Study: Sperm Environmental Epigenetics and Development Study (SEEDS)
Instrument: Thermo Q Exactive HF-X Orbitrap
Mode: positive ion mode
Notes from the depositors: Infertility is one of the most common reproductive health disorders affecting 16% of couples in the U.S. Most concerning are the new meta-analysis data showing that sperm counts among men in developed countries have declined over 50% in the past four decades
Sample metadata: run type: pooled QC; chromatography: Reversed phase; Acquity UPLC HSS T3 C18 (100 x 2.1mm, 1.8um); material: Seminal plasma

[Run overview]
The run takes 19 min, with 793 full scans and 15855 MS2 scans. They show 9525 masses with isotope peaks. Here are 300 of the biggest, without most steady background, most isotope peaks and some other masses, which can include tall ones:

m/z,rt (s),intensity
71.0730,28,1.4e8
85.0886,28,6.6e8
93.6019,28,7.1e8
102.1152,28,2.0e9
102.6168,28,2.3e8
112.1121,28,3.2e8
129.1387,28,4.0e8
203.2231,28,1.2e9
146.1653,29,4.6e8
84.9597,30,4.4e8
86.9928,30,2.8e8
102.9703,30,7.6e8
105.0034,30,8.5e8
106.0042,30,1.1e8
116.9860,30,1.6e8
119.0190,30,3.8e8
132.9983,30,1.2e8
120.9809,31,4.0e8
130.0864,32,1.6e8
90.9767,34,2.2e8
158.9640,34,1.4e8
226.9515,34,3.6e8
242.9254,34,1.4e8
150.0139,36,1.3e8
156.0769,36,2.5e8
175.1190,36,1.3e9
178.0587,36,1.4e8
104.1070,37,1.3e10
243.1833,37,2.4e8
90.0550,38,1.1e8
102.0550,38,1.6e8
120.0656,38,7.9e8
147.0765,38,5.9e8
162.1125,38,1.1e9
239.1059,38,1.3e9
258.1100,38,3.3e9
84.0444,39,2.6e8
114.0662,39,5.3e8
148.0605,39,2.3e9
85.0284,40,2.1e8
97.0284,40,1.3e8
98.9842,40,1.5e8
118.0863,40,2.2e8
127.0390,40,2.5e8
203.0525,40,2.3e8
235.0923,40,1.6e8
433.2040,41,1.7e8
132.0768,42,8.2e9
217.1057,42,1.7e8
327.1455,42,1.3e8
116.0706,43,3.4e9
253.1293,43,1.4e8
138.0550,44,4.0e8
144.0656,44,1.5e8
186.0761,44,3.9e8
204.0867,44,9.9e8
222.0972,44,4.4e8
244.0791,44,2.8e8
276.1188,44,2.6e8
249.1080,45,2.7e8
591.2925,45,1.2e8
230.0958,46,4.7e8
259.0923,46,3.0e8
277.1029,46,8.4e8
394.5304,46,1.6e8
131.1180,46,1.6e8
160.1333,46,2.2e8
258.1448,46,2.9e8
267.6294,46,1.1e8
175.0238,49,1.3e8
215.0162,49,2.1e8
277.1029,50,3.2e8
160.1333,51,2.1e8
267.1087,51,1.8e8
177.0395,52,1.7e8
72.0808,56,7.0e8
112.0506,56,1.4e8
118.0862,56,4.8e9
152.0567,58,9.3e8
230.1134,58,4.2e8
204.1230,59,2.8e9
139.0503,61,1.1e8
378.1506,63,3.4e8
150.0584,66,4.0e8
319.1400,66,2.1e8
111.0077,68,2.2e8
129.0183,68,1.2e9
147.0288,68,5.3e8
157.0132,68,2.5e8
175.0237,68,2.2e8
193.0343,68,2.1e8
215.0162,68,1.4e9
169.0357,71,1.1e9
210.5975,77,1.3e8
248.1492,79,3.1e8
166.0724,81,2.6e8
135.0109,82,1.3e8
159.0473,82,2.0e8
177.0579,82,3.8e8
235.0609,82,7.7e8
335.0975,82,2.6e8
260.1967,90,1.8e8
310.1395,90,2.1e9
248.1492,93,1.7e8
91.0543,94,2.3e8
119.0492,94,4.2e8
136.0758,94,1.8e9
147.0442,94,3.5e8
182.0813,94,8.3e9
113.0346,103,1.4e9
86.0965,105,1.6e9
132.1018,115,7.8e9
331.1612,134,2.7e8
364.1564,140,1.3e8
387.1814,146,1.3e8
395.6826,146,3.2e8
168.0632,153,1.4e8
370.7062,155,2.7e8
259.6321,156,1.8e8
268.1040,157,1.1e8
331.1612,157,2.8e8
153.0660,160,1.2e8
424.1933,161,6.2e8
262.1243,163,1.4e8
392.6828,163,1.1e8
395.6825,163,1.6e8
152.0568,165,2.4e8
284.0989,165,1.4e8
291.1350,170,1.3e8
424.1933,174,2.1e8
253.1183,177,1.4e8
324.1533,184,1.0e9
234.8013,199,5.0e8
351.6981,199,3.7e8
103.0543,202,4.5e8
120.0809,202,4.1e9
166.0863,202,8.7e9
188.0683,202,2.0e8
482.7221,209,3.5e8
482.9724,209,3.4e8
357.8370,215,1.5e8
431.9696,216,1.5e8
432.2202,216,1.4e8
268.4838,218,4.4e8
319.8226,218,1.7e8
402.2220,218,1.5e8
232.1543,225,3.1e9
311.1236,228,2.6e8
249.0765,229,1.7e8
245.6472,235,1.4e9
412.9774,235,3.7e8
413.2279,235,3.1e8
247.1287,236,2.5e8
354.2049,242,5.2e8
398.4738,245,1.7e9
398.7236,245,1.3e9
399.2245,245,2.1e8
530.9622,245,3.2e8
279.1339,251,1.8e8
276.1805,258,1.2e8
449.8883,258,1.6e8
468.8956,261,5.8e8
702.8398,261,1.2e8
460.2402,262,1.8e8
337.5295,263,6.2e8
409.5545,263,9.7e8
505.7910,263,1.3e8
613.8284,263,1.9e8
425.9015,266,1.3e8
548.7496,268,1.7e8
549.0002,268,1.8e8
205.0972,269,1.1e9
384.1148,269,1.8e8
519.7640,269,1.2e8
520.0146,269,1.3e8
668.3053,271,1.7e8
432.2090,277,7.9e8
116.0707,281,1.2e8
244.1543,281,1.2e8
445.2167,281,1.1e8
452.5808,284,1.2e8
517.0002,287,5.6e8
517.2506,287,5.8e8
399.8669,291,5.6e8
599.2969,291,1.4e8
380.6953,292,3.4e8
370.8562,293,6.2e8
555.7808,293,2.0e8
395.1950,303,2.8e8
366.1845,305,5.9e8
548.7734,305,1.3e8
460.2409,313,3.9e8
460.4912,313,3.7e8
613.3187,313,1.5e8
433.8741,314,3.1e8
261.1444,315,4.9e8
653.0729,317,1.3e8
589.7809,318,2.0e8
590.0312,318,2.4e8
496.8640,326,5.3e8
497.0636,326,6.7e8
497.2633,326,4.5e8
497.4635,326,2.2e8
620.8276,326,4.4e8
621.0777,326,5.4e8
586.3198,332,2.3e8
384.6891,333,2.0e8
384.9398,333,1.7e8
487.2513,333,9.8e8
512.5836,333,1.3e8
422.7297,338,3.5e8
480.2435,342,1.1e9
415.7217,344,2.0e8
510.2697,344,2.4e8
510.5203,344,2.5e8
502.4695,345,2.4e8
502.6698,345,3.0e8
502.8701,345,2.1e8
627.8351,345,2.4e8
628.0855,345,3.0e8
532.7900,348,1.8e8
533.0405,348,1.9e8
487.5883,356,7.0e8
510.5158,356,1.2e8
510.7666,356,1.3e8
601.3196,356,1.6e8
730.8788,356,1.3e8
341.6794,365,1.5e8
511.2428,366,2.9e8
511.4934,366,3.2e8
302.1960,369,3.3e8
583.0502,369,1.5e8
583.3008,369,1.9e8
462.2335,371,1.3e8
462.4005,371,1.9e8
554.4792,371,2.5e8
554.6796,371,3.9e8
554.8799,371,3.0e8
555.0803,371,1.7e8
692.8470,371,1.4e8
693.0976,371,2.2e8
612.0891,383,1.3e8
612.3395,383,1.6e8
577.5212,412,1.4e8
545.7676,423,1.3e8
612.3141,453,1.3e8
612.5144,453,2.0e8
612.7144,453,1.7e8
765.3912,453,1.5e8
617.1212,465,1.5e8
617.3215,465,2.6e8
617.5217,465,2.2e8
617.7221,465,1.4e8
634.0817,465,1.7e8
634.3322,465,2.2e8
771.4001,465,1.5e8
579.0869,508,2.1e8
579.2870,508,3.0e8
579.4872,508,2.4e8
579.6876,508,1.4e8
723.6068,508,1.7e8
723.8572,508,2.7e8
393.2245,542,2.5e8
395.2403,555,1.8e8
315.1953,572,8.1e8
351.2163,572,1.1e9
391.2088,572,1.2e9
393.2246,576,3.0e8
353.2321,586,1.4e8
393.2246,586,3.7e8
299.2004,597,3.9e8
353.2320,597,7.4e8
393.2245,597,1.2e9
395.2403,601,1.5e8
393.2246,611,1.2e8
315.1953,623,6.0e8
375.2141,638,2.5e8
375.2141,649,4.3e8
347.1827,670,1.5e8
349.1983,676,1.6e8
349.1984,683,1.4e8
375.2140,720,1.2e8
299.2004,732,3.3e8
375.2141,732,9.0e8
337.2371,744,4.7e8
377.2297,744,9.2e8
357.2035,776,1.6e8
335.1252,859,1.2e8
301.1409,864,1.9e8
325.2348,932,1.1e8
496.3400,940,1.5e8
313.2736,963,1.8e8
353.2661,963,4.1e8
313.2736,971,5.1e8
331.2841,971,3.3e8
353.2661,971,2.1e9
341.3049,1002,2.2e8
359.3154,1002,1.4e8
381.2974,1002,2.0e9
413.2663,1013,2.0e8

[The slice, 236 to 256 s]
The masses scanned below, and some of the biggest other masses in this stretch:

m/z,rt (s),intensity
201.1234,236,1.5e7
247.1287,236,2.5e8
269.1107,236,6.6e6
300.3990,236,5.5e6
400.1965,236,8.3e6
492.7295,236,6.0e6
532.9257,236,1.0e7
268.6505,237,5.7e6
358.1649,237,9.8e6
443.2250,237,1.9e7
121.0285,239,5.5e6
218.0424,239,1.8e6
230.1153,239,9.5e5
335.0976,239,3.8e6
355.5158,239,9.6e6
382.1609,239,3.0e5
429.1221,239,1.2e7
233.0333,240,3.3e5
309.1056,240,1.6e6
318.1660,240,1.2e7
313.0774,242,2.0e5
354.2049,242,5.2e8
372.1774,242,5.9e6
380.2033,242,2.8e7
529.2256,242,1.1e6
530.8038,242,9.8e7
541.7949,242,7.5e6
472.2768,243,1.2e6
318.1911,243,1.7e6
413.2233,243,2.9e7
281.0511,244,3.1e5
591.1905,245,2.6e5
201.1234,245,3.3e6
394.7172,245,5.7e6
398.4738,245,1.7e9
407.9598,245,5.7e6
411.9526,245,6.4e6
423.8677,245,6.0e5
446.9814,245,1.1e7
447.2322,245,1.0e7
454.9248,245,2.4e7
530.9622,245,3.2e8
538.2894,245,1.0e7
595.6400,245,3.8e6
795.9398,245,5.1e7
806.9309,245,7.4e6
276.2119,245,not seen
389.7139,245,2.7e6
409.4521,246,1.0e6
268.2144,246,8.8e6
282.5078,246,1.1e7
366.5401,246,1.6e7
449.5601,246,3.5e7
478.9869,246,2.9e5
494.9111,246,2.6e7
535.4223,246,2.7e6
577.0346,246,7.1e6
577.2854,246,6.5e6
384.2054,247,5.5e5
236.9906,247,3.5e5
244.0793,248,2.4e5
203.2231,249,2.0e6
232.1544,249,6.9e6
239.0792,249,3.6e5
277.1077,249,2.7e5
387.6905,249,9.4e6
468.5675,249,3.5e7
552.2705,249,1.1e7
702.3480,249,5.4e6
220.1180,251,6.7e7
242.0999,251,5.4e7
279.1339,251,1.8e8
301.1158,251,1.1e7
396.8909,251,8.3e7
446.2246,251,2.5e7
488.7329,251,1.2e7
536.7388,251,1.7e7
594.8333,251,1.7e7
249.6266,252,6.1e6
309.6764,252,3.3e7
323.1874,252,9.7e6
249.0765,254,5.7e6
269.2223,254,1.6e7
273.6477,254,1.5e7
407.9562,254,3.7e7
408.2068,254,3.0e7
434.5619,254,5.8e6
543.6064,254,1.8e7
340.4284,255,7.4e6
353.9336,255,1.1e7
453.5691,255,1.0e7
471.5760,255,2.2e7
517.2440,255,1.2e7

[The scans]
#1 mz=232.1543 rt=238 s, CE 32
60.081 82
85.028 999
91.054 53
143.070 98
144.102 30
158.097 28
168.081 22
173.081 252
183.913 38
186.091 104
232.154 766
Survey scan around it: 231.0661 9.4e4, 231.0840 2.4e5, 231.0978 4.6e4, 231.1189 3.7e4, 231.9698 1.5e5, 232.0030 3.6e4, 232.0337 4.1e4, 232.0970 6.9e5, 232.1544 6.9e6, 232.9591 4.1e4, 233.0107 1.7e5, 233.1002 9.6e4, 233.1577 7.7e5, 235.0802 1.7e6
[M]+ of CAR 4:0, C11H22NO4; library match, given at the level the spectrum supports.
Peak assignments: 60.081 C3H10N+ | 85.028 C4H5O2+ | 144.102 C7H14NO2+ | 173.081 C8H13O4+ | 232.154 C11H22NO4+ precursor

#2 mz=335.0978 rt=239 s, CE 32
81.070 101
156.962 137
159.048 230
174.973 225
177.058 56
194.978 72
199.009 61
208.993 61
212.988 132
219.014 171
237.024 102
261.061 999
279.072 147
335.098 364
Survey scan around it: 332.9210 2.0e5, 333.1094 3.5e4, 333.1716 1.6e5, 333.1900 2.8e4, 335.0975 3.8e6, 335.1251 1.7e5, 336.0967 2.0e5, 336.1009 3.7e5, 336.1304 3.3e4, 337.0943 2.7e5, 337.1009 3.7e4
Formula candidates: C13H19O10+ 0.82. If C13H19O10+: assigned product ions: 279.072 C10H15O9+, 261.061 C10H13O8+, 237.024 C7H9O9+, 219.014 C7H7O8+, 208.993 C5H5O9+, 81.070 C6H9+.

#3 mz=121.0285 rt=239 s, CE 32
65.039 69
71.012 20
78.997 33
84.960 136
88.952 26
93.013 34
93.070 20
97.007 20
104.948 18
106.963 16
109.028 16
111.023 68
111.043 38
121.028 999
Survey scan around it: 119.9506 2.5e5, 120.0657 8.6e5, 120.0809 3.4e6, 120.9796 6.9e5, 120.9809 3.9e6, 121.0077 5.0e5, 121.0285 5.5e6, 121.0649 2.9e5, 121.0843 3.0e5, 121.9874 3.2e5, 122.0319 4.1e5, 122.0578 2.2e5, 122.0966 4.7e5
Best ion formula, uncertain: C7H5O2+. The spectrum may be mixed.

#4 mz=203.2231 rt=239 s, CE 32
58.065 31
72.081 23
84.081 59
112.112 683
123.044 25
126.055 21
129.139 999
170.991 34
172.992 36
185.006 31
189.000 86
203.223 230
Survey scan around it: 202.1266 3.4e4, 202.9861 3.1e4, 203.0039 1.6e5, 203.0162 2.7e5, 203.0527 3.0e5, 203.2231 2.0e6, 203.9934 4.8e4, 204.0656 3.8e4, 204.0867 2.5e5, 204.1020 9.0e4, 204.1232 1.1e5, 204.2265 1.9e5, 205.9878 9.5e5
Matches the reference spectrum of Spermine. Formula C10H26N4, ion [M+H]+, structure NCCCNCCCCNCCCN.
Peak assignments: 58.065 C3H8N+ | 72.081 C4H10N+ | 84.081 C5H10N+ | 129.139 C7H17N2+ from *CCCCNCCCN | 203.223 C10H27N4+ precursor

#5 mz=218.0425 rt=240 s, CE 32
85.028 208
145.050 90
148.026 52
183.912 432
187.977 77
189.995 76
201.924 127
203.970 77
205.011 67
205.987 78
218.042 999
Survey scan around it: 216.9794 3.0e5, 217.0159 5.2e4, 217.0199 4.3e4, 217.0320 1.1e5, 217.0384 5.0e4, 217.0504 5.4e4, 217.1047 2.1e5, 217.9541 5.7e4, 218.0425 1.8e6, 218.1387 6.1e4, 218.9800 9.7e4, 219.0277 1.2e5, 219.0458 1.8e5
Ion formula C9H9NNaO4+; adduct and structure open. This ion alone may not settle the call.

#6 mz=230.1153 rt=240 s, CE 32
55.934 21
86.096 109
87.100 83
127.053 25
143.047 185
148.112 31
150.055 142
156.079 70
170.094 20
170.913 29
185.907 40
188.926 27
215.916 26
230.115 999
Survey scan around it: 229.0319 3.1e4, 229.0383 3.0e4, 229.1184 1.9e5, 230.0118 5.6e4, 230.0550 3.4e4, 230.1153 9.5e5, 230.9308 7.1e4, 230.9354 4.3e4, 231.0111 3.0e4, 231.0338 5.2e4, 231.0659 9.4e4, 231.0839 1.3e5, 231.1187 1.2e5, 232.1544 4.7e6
C12H17NNaO2+; most likely C12H17NO2 as [M+Na]+. No structure assigned.
Peak assignments: 86.096 C5H12N+ | 143.047 C8H8NaO+ | 148.112 C10H14N+ | 150.055 C8H8NO2+ | 156.079 C9H11NNa+ | 170.094 C10H13NNa+ | 230.115 C12H17NNaO2+ precursor

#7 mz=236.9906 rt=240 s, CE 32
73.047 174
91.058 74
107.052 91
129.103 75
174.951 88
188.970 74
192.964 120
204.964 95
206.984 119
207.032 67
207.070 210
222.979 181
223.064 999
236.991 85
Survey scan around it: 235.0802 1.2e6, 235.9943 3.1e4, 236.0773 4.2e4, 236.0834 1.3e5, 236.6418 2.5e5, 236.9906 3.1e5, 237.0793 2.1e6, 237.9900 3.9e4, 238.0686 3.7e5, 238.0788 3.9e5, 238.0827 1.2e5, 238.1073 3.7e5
Likely siloxane background ion. The spectrum may be mixed.

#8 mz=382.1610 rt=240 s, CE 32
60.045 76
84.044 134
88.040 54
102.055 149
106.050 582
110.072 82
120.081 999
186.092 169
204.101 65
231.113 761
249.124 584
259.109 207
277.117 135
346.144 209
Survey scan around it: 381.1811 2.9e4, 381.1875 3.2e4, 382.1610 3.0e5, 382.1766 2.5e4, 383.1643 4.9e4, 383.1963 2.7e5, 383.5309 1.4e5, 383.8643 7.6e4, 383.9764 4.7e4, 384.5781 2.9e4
Tentatively Glu-Phe-Ser, NC(CCC(=O)O)C(=O)NC(Cc1ccccc1)C(=O)NC(CO)C(=O)O or a related isomer (C17H23N3O7, [M+H]+).
Peak assignments: 60.045 C2H6NO+ | 84.044 C4H6NO+ | 88.040 C3H6NO2+ | 102.055 C4H8NO2+ | 106.050 C3H8NO3+ | 110.072 C5H8N3+ | 120.081 C8H10N+ | 186.092 C12H12NO+ | 204.101 C12H14NO2+ | 231.113 C13H15N2O2+ | 249.124 C13H17N2O3+

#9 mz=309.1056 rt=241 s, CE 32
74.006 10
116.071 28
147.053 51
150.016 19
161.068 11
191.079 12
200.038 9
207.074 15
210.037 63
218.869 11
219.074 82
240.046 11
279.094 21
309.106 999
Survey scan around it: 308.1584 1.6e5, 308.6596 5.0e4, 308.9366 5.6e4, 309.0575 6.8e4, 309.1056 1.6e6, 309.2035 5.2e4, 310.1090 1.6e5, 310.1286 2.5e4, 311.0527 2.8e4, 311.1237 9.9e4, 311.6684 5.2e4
Best ion formula, uncertain: C12H18N2NaO6+.
Peak assignments: 116.071 C5H10NO2+ | 147.053 C6H8N2NaO+ | 150.016 C5H5NNaO3+ | 161.068 C7H10N2NaO+ | 191.079 C8H12N2NaO2+ | 207.074 C8H12N2NaO3+ | 210.037 C7H9NNaO5+ | 219.074 C9H12N2NaO3+ | 309.106 C12H18N2NaO6+ precursor

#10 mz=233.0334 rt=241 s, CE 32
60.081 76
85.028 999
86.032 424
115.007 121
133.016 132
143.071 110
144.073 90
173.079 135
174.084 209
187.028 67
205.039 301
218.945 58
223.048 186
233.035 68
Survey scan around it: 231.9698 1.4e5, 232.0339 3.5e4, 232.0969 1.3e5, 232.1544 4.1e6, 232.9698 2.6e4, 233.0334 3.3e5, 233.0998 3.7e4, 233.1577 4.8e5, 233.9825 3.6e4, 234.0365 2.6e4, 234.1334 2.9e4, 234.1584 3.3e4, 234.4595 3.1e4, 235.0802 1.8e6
Reads as calcium adduct ion (CaC7H13O6+). This scan alone may not settle the call. The spectrum may be mixed.

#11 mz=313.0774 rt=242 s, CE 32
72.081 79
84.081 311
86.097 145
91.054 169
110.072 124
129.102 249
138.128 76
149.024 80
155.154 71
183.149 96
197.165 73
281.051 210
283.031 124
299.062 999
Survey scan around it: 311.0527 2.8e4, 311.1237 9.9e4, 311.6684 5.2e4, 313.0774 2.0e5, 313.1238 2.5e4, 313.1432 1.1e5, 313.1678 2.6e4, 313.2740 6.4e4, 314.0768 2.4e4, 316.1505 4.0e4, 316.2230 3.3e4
Low-mass fragments fit 91.054 C7H7+, 86.097 C5H12N+, 84.081 C5H10N+, 72.081 C4H10N+. Commonly read as 91.054 (benzyl or tropylium), 84.081 (lysine or pipecolate immonium), though other structures fit. The spectrum may be mixed.

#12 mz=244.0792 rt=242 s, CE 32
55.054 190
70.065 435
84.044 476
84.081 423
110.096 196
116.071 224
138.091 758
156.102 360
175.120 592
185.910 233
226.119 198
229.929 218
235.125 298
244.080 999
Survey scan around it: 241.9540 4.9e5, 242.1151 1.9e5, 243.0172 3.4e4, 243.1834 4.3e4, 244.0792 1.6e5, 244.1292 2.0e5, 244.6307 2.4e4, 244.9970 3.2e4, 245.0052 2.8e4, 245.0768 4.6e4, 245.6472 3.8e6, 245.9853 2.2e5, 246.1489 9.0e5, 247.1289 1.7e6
Ion formula C8H15NNaO6+; adduct and structure open. Likely class: Organooxygen compounds. This scan alone may not settle the call. The spectrum may be mixed.
Peak assignments: 55.054 C4H7+ | 70.065 C4H8N+ | 84.044 C4H6NO+ | 84.081 C5H10N+ | 116.071 C5H10NO2+ | 244.080 C8H15NNaO6+ precursor

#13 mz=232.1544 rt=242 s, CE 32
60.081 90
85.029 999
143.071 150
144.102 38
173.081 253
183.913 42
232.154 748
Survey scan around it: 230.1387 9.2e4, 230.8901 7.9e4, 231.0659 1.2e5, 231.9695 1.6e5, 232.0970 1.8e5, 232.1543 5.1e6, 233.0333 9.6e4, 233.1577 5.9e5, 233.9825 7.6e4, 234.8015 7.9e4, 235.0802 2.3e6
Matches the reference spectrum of CAR 4:0: C11H22NO4, ion [M]+.
Peak assignments: 60.081 C3H10N+ | 85.029 C4H5O2+ | 144.102 C7H14NO2+ | 173.081 C8H13O4+ | 232.154 C11H22NO4+ precursor

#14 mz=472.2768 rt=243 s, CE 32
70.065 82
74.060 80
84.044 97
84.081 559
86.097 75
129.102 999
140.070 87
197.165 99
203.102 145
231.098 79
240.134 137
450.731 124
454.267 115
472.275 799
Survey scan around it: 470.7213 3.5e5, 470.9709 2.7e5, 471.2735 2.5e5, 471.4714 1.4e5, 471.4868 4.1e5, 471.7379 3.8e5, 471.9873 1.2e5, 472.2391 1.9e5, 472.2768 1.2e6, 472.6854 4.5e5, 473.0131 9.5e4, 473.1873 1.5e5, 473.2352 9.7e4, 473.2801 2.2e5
Best ion formula, uncertain: C21H38N5O7+.
Peak assignments: 70.065 C4H8N+ | 74.060 C3H8NO+ | 84.044 C4H6NO+ | 84.081 C5H10N+ | 86.097 C5H12N+ | 129.102 C6H13N2O+ | 197.165 C11H21N2O+ | 203.102 C8H15N2O4+ | 231.098 C9H15N2O5+ | 240.134 C11H18N3O3+ | 454.267 C21H36N5O6+ | 472.275 C21H38N5O7+ precursor

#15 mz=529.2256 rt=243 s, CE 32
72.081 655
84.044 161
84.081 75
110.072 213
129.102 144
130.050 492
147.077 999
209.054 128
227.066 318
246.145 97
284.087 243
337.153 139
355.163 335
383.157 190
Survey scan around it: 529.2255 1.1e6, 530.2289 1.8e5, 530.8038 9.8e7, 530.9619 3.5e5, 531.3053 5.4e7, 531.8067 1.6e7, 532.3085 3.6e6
C21H33N6O10+; most likely C21H32N6O10 as [M+H]+. No structure assigned.
Peak assignments: 72.081 C4H10N+ | 84.044 C4H6NO+ | 84.081 C5H10N+ | 110.072 C5H8N3+ | 129.102 C6H13N2O+ | 130.050 C5H8NO3+ | 147.077 C5H11N2O3+ | 209.054 C7H7N5O3+• | 227.066 C9H11N2O5+ | 246.145 C10H20N3O4+ | 284.087 C11H14N3O6+ | 383.157 C16H23N4O7+
Ranked candidates for C21H32N6O10 [M+H]+: CC(C)C(NC(=O)CNC(=O)C(CC(=O)O)NC(=O)C1CCC(=O)N1)C(=O)NC(CCC(N)=O)C(=O)O (in silico), p=16% | not listed, p=84%

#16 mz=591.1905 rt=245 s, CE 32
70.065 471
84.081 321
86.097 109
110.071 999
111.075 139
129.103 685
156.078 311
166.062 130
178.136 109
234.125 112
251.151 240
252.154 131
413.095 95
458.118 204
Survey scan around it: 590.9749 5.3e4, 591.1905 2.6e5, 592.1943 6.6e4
Low-mass fragments fit 129.103 C6H13N2O+, 110.071 C5H8N3+, 86.097 C5H12N+, 84.081 C5H10N+, 70.065 C4H8N+. Commonly read as 110.071 (histidine immonium), 84.081 (lysine or pipecolate immonium), 70.065 (proline immonium), though other structures fit.

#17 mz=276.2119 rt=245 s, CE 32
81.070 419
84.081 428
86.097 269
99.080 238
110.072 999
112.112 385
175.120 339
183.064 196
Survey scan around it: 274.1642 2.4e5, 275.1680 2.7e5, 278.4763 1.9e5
Low-mass fragments fit 112.112 C7H14N+, 99.080 C6H11O+, 86.097 C5H12N+, 84.081 C5H10N+. Commonly read as 86.097 (leucine or isoleucine immonium), 84.081 (lysine or pipecolate immonium), though other structures fit.

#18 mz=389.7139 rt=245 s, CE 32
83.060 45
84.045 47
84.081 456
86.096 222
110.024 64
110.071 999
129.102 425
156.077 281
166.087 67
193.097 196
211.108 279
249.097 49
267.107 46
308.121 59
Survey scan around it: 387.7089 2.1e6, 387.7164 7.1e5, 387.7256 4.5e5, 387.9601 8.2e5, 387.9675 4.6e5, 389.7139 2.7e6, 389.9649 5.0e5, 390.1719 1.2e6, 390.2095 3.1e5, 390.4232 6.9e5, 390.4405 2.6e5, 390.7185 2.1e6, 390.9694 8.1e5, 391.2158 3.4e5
Low-mass fragments fit 156.077 C6H10N3O2+, 129.102 C6H13N2O+, 110.071 C5H8N3+, 86.096 C5H12N+, 84.081 C5H10N+. Commonly read as 110.071 (histidine immonium), 86.096 (leucine or isoleucine immonium), 84.081 (lysine or pipecolate immonium), though other structures fit. The spectrum may be mixed.

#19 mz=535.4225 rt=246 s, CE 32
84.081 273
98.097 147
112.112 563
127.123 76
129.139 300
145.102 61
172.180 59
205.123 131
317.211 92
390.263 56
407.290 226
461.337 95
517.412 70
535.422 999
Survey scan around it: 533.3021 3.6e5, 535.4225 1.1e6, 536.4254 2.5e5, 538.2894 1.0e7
Best ion formula, uncertain: C30H55N4O4+.
Peak assignments: 84.081 C5H10N+ | 98.097 C6H12N+ | 112.112 C7H14N+ | 127.123 C7H15N2+ | 129.139 C7H17N2+ | 145.102 C11H13+ | 172.180 C9H22N3+ | 205.123 C13H17O2+ | 317.211 C20H29O3+ | 390.263 C23H36NO4+ | 407.290 C23H39N2O4+ | 461.337 C27H45N2O4+ | 517.412 C30H53N4O3+ | 535.422 C30H55N4O4+ precursor

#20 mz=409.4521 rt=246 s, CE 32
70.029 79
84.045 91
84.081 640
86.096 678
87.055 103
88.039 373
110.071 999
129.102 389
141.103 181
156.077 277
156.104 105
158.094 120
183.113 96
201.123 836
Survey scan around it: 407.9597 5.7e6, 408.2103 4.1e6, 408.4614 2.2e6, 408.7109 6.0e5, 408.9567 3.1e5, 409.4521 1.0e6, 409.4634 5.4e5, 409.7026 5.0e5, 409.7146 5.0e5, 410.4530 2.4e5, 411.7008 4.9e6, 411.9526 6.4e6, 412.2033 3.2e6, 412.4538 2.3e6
Low-mass fragments fit 156.077 C6H10N3O2+, 141.103 C7H13N2O+, 129.102 C6H13N2O+, 110.071 C5H8N3+, 88.039 C3H6NO2+, 87.055 C3H7N2O+, 86.096 C5H12N+, 84.081 C5H10N+, 84.045 C4H6NO+, 70.029 C3H4NO+. Commonly read as 110.071 (histidine immonium), 86.096 (leucine or isoleucine immonium), 84.081 (lysine or pipecolate immonium), though other structures fit. The spectrum may be mixed.

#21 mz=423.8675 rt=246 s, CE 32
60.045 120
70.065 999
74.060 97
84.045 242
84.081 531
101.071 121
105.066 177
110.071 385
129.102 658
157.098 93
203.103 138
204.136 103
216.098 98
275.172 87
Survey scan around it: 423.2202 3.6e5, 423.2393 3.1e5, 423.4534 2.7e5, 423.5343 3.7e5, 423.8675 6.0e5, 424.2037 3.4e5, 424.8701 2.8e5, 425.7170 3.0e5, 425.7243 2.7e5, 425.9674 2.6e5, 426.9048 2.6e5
Low-mass fragments fit 157.098 C7H13N2O2+, 129.102 C6H13N2O+, 110.071 C5H8N3+, 105.066 C3H9N2O2+, 101.071 C4H9N2O+, 84.081 C5H10N+, 84.045 C4H6NO+, 74.060 C3H8NO+, 70.065 C4H8N+, 60.045 C2H6NO+. Commonly read as 110.071 (histidine immonium), 84.081 (lysine or pipecolate immonium), 84.045 (glutamate or glutamine fragment), though other structures fit. The spectrum may be mixed.

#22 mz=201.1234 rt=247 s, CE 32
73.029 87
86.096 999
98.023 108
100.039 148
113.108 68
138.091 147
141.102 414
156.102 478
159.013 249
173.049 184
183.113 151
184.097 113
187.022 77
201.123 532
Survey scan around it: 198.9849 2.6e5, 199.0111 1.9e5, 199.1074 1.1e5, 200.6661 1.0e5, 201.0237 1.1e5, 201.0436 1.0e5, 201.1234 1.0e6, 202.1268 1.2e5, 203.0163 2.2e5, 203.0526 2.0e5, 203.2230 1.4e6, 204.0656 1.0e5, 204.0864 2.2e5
Best ion formula, uncertain: C9H17N2O3+.
Peak assignments: 73.029 C3H5O2+ | 86.096 C5H12N+ | 98.023 C4H4NO2+ | 100.039 C4H6NO2+ | 113.108 C6H13N2+ | 138.091 C8H12NO+ | 141.102 C7H13N2O+ | 156.102 C8H14NO2+ | 183.113 C9H15N2O2+ | 184.097 C9H14NO3+ | 201.123 C9H17N2O3+ precursor

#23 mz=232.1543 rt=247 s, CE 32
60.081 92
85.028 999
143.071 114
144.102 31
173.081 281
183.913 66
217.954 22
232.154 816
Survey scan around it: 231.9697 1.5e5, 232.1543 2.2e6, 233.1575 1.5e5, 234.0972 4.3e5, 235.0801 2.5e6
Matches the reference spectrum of CAR 4:0: C11H22NO4, ion [M]+.
Peak assignments: 60.081 C3H10N+ | 85.028 C4H5O2+ | 144.102 C7H14NO2+ | 173.081 C8H13O4+ | 232.154 C11H22NO4+ precursor

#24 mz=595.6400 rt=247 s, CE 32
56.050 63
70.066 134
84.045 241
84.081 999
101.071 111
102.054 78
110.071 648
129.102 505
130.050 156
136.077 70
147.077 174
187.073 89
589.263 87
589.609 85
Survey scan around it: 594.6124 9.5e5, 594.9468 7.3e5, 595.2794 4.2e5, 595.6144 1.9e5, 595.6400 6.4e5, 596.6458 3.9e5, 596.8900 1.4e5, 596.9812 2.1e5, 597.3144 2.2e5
Low-mass fragments fit 147.077 C5H11N2O3+, 130.050 C5H8NO3+, 129.102 C6H13N2O+, 110.071 C5H8N3+, 102.054 C4H8NO2+, 101.071 C4H9N2O+, 84.081 C5H10N+, 84.045 C4H6NO+, 70.066 C4H8N+, 56.050 C3H6N+. Commonly read as 110.071 (histidine immonium), 84.081 (lysine or pipecolate immonium), 84.045 (glutamate or glutamine fragment), though other structures fit. The spectrum may be mixed.

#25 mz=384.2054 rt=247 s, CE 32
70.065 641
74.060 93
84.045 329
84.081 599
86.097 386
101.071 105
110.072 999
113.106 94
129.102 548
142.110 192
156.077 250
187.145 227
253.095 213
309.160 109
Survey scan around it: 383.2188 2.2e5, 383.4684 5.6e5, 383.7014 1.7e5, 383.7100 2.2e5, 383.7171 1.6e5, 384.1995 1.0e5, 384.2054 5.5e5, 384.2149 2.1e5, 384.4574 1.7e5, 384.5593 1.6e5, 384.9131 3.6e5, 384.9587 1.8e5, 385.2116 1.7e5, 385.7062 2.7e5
Low-mass fragments fit 156.077 C6H10N3O2+, 129.102 C6H13N2O+, 110.072 C5H8N3+, 101.071 C4H9N2O+, 86.097 C5H12N+, 84.081 C5H10N+, 84.045 C4H6NO+, 74.060 C3H8NO+, 70.065 C4H8N+. Commonly read as 110.072 (histidine immonium), 86.097 (leucine or isoleucine immonium), 84.081 (lysine or pipecolate immonium), though other structures fit. The spectrum may be mixed.

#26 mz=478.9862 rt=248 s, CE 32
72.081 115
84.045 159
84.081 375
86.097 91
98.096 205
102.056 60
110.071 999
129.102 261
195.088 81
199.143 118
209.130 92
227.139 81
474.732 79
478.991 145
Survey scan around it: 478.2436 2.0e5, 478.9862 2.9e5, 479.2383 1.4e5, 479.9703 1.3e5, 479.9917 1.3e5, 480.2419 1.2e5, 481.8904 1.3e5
Low-mass fragments fit 129.102 C6H13N2O+, 110.071 C5H8N3+, 102.056 C4H8NO2+, 98.096 C6H12N+, 86.097 C5H12N+, 84.081 C5H10N+, 84.045 C4H6NO+, 72.081 C4H10N+. Commonly read as 110.071 (histidine immonium), 84.081 (lysine or pipecolate immonium), 84.045 (glutamate or glutamine fragment), though other structures fit. The spectrum may be mixed.

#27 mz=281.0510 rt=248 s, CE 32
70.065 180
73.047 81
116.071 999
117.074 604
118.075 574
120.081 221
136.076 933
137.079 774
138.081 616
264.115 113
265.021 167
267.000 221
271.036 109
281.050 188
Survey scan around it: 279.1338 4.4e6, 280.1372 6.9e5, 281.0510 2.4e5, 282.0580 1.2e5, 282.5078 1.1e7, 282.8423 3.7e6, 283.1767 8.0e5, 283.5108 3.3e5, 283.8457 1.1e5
Likely siloxane background ion. This scan alone may not settle the call.

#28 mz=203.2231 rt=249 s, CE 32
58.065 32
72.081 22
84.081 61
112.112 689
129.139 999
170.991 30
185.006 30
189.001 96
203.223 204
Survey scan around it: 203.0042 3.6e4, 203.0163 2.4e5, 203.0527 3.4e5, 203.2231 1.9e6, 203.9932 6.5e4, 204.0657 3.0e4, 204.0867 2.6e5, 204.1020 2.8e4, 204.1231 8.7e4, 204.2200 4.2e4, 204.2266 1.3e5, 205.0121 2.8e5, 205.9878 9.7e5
Putatively Spermine (C10H26N4, [M+H]+): NCCCNCCCCNCCCN.
Peak assignments: 58.065 C3H8N+ | 72.081 C4H10N+ | 84.081 C5H10N+ | 129.139 C7H17N2+ from *CCCCNCCCN | 203.223 C10H27N4+ precursor

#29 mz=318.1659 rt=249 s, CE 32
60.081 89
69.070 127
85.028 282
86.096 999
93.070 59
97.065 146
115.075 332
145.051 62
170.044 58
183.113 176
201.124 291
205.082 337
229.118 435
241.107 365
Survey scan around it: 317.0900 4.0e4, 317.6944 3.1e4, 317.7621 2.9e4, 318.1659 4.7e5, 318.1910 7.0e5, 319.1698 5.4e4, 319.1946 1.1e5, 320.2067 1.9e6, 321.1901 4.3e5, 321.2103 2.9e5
C13H24N3O6+; most likely C13H23N3O6 as [M+H]+. No structure assigned.
Peak assignments: 60.081 C3H10N+ | 69.070 C5H9+ | 85.028 C4H5O2+ | 86.096 C5H12N+ | 93.070 C7H9+ | 97.065 C6H9O+ | 115.075 C6H11O2+ | 170.044 C7H8NO4+ | 183.113 C9H15N2O2+ | 201.124 C9H17N2O3+ | 205.082 C7H13N2O5+ | 229.118 C10H17N2O4+ | 241.107 C12H17O5+

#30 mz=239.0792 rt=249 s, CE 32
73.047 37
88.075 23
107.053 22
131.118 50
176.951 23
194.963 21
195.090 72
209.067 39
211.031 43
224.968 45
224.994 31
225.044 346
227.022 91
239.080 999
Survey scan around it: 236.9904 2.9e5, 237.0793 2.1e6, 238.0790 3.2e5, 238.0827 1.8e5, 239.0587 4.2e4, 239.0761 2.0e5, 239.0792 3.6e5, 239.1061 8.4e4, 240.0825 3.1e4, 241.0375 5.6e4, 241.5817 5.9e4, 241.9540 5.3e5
Best ion formula, uncertain: C12H12N2NaO2+. This ion alone may not settle the call. The spectrum may be mixed.

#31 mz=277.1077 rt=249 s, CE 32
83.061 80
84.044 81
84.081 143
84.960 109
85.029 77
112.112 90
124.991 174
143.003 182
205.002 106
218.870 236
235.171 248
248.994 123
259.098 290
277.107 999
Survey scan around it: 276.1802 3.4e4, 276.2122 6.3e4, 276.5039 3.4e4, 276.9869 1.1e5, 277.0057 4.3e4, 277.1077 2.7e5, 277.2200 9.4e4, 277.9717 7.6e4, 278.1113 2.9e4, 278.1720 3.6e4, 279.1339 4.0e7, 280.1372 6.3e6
Neutral losses: H2O to 259.098. Low-mass fragments fit 112.112 C7H14N+, 85.029 C4H5O2+, 84.081 C5H10N+, 84.044 C4H6NO+, 83.061 C4H7N2+. Commonly read as 84.081 (lysine or pipecolate immonium), 84.044 (glutamate or glutamine fragment), though other structures fit. The spectrum may be mixed.

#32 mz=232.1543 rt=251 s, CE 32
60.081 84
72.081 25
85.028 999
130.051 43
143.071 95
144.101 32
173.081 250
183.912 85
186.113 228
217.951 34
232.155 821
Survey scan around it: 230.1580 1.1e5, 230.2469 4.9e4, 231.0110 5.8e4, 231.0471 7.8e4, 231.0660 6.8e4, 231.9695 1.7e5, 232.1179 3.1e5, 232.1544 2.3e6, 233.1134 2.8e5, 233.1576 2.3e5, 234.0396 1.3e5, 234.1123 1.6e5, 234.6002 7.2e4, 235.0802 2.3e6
[M+H]+ of CAR 4:0, C11H21NO4 (rule-based lipid annotation).
Peak assignments: 60.081 C3H10N+ | 85.028 C4H5O2+ | 130.051 C5H8NO3+ | 143.071 C7H11O3+ | 173.081 C8H13O4+ | 186.113 C9H16NO3+ | 232.155 C11H22NO4+ precursor

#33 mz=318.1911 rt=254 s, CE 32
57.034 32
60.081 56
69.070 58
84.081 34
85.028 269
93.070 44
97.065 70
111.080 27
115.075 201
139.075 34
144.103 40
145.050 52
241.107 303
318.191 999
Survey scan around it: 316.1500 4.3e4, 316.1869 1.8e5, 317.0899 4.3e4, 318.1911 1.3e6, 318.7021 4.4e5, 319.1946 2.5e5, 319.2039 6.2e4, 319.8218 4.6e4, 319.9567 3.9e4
Level 3: CAR 8:1;O2 | C15H27NO6 | [M+H]+.
Peak assignments: 57.034 C3H5O+ | 60.081 C3H10N+ | 69.070 C5H9+ | 84.081 C5H10N+ | 85.028 C4H5O2+ | 93.070 C7H9+ | 97.065 C6H9O+ | 111.080 C7H11O+ | 115.075 C6H11O2+ | 139.075 C8H11O2+ | 144.103 C7H14NO2+ | 145.050 C6H9O4+ | 241.107 C12H17O5+ | 318.191 C15H28NO6+ precursor

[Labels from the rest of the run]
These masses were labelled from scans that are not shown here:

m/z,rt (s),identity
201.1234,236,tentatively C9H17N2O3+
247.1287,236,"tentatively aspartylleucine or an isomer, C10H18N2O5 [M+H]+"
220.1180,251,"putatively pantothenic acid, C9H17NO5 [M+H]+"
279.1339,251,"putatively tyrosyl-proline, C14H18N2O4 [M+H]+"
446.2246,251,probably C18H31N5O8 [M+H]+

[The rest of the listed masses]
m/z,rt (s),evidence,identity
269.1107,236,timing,probably [M+Na]+ of the molecule that gives 247.1287 (tentatively aspartylleucine or an isomer)
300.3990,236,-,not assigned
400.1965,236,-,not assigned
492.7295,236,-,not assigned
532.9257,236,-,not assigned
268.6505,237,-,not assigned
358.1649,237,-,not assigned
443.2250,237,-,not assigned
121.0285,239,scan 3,tentatively C7H5O2+ (the spectrum may be mixed)
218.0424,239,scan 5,probably C9H9NNaO4+
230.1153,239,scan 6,probably C12H17NO2 [M+Na]+
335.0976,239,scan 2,not assigned
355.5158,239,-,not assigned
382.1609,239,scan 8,"tentatively Glu-Phe-Ser or an isomer, C17H23N3O7 [M+H]+"
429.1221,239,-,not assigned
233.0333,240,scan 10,probably a calcium adduct ion
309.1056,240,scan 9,tentatively C12H18N2NaO6+
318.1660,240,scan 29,probably C13H23N3O6 [M+H]+
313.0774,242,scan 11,not assigned
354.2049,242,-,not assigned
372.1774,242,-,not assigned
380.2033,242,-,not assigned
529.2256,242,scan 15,probably C21H32N6O10 [M+H]+
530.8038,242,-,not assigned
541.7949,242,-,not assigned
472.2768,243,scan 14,tentatively C21H38N5O7+
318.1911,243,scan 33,"CAR 8:1;O2, C15H27NO6 [M+H]+"
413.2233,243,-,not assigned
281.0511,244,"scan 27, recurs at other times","probably a siloxane background ion (perhaps background, or a peak's tail)"
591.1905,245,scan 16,not assigned
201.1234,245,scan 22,tentatively C9H17N2O3+
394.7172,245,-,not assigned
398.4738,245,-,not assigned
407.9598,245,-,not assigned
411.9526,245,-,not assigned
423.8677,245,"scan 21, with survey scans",probably an isotope peak of 423.5338
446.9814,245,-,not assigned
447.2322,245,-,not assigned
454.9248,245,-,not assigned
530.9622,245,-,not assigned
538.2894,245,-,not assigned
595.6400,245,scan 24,not assigned
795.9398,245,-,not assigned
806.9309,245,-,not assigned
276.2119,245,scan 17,not assigned
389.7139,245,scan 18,not assigned
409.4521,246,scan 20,not assigned
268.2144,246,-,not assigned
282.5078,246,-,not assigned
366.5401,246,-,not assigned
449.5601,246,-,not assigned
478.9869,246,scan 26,not assigned
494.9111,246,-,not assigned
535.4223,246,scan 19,tentatively C30H55N4O4+
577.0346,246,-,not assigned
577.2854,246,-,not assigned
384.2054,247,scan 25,not assigned
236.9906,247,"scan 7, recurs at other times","probably a siloxane background ion (perhaps background, or a peak's tail)"
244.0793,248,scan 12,probably C8H15NNaO6+ (the spectrum may be mixed)
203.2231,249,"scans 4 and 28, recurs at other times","putatively Spermine, C10H26N4 [M+H]+ (perhaps background, or a peak's tail)"
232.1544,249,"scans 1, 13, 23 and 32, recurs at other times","putatively CAR 4:0, C11H22NO4 [M]+ (perhaps background, or a peak's tail)"
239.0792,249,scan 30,tentatively C12H12N2NaO2+ (the spectrum may be mixed)
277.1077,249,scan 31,not assigned
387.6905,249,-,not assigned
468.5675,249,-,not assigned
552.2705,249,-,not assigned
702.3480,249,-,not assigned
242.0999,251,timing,probably [M+Na]+ of the molecule that gives 220.1180 (putatively pantothenic acid)
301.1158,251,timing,probably [M+Na]+ of the molecule that gives 279.1339 (putatively tyrosyl-proline)
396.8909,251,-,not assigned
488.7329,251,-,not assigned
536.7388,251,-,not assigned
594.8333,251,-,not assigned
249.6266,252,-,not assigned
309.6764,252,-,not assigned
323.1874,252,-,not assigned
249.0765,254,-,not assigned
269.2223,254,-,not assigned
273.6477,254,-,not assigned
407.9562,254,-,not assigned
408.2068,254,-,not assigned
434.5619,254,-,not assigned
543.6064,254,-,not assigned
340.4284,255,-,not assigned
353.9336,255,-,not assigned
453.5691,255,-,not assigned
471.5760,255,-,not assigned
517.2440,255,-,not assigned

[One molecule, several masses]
- At 236 s, 2 masses probably come from one molecule, tentatively aspartylleucine or an isomer (C10H18N2O5): 247.1287 [M+H]+ and 269.1107 [M+Na]+.
- At 251 s, 2 masses probably come from one molecule, putatively tyrosyl-proline (C14H18N2O4): 279.1339 [M+H]+ and 301.1158 [M+Na]+.
- At 251 s, 2 masses probably come from one molecule, putatively pantothenic acid (C9H17NO5): 220.1180 [M+H]+ and 242.0999 [M+Na]+.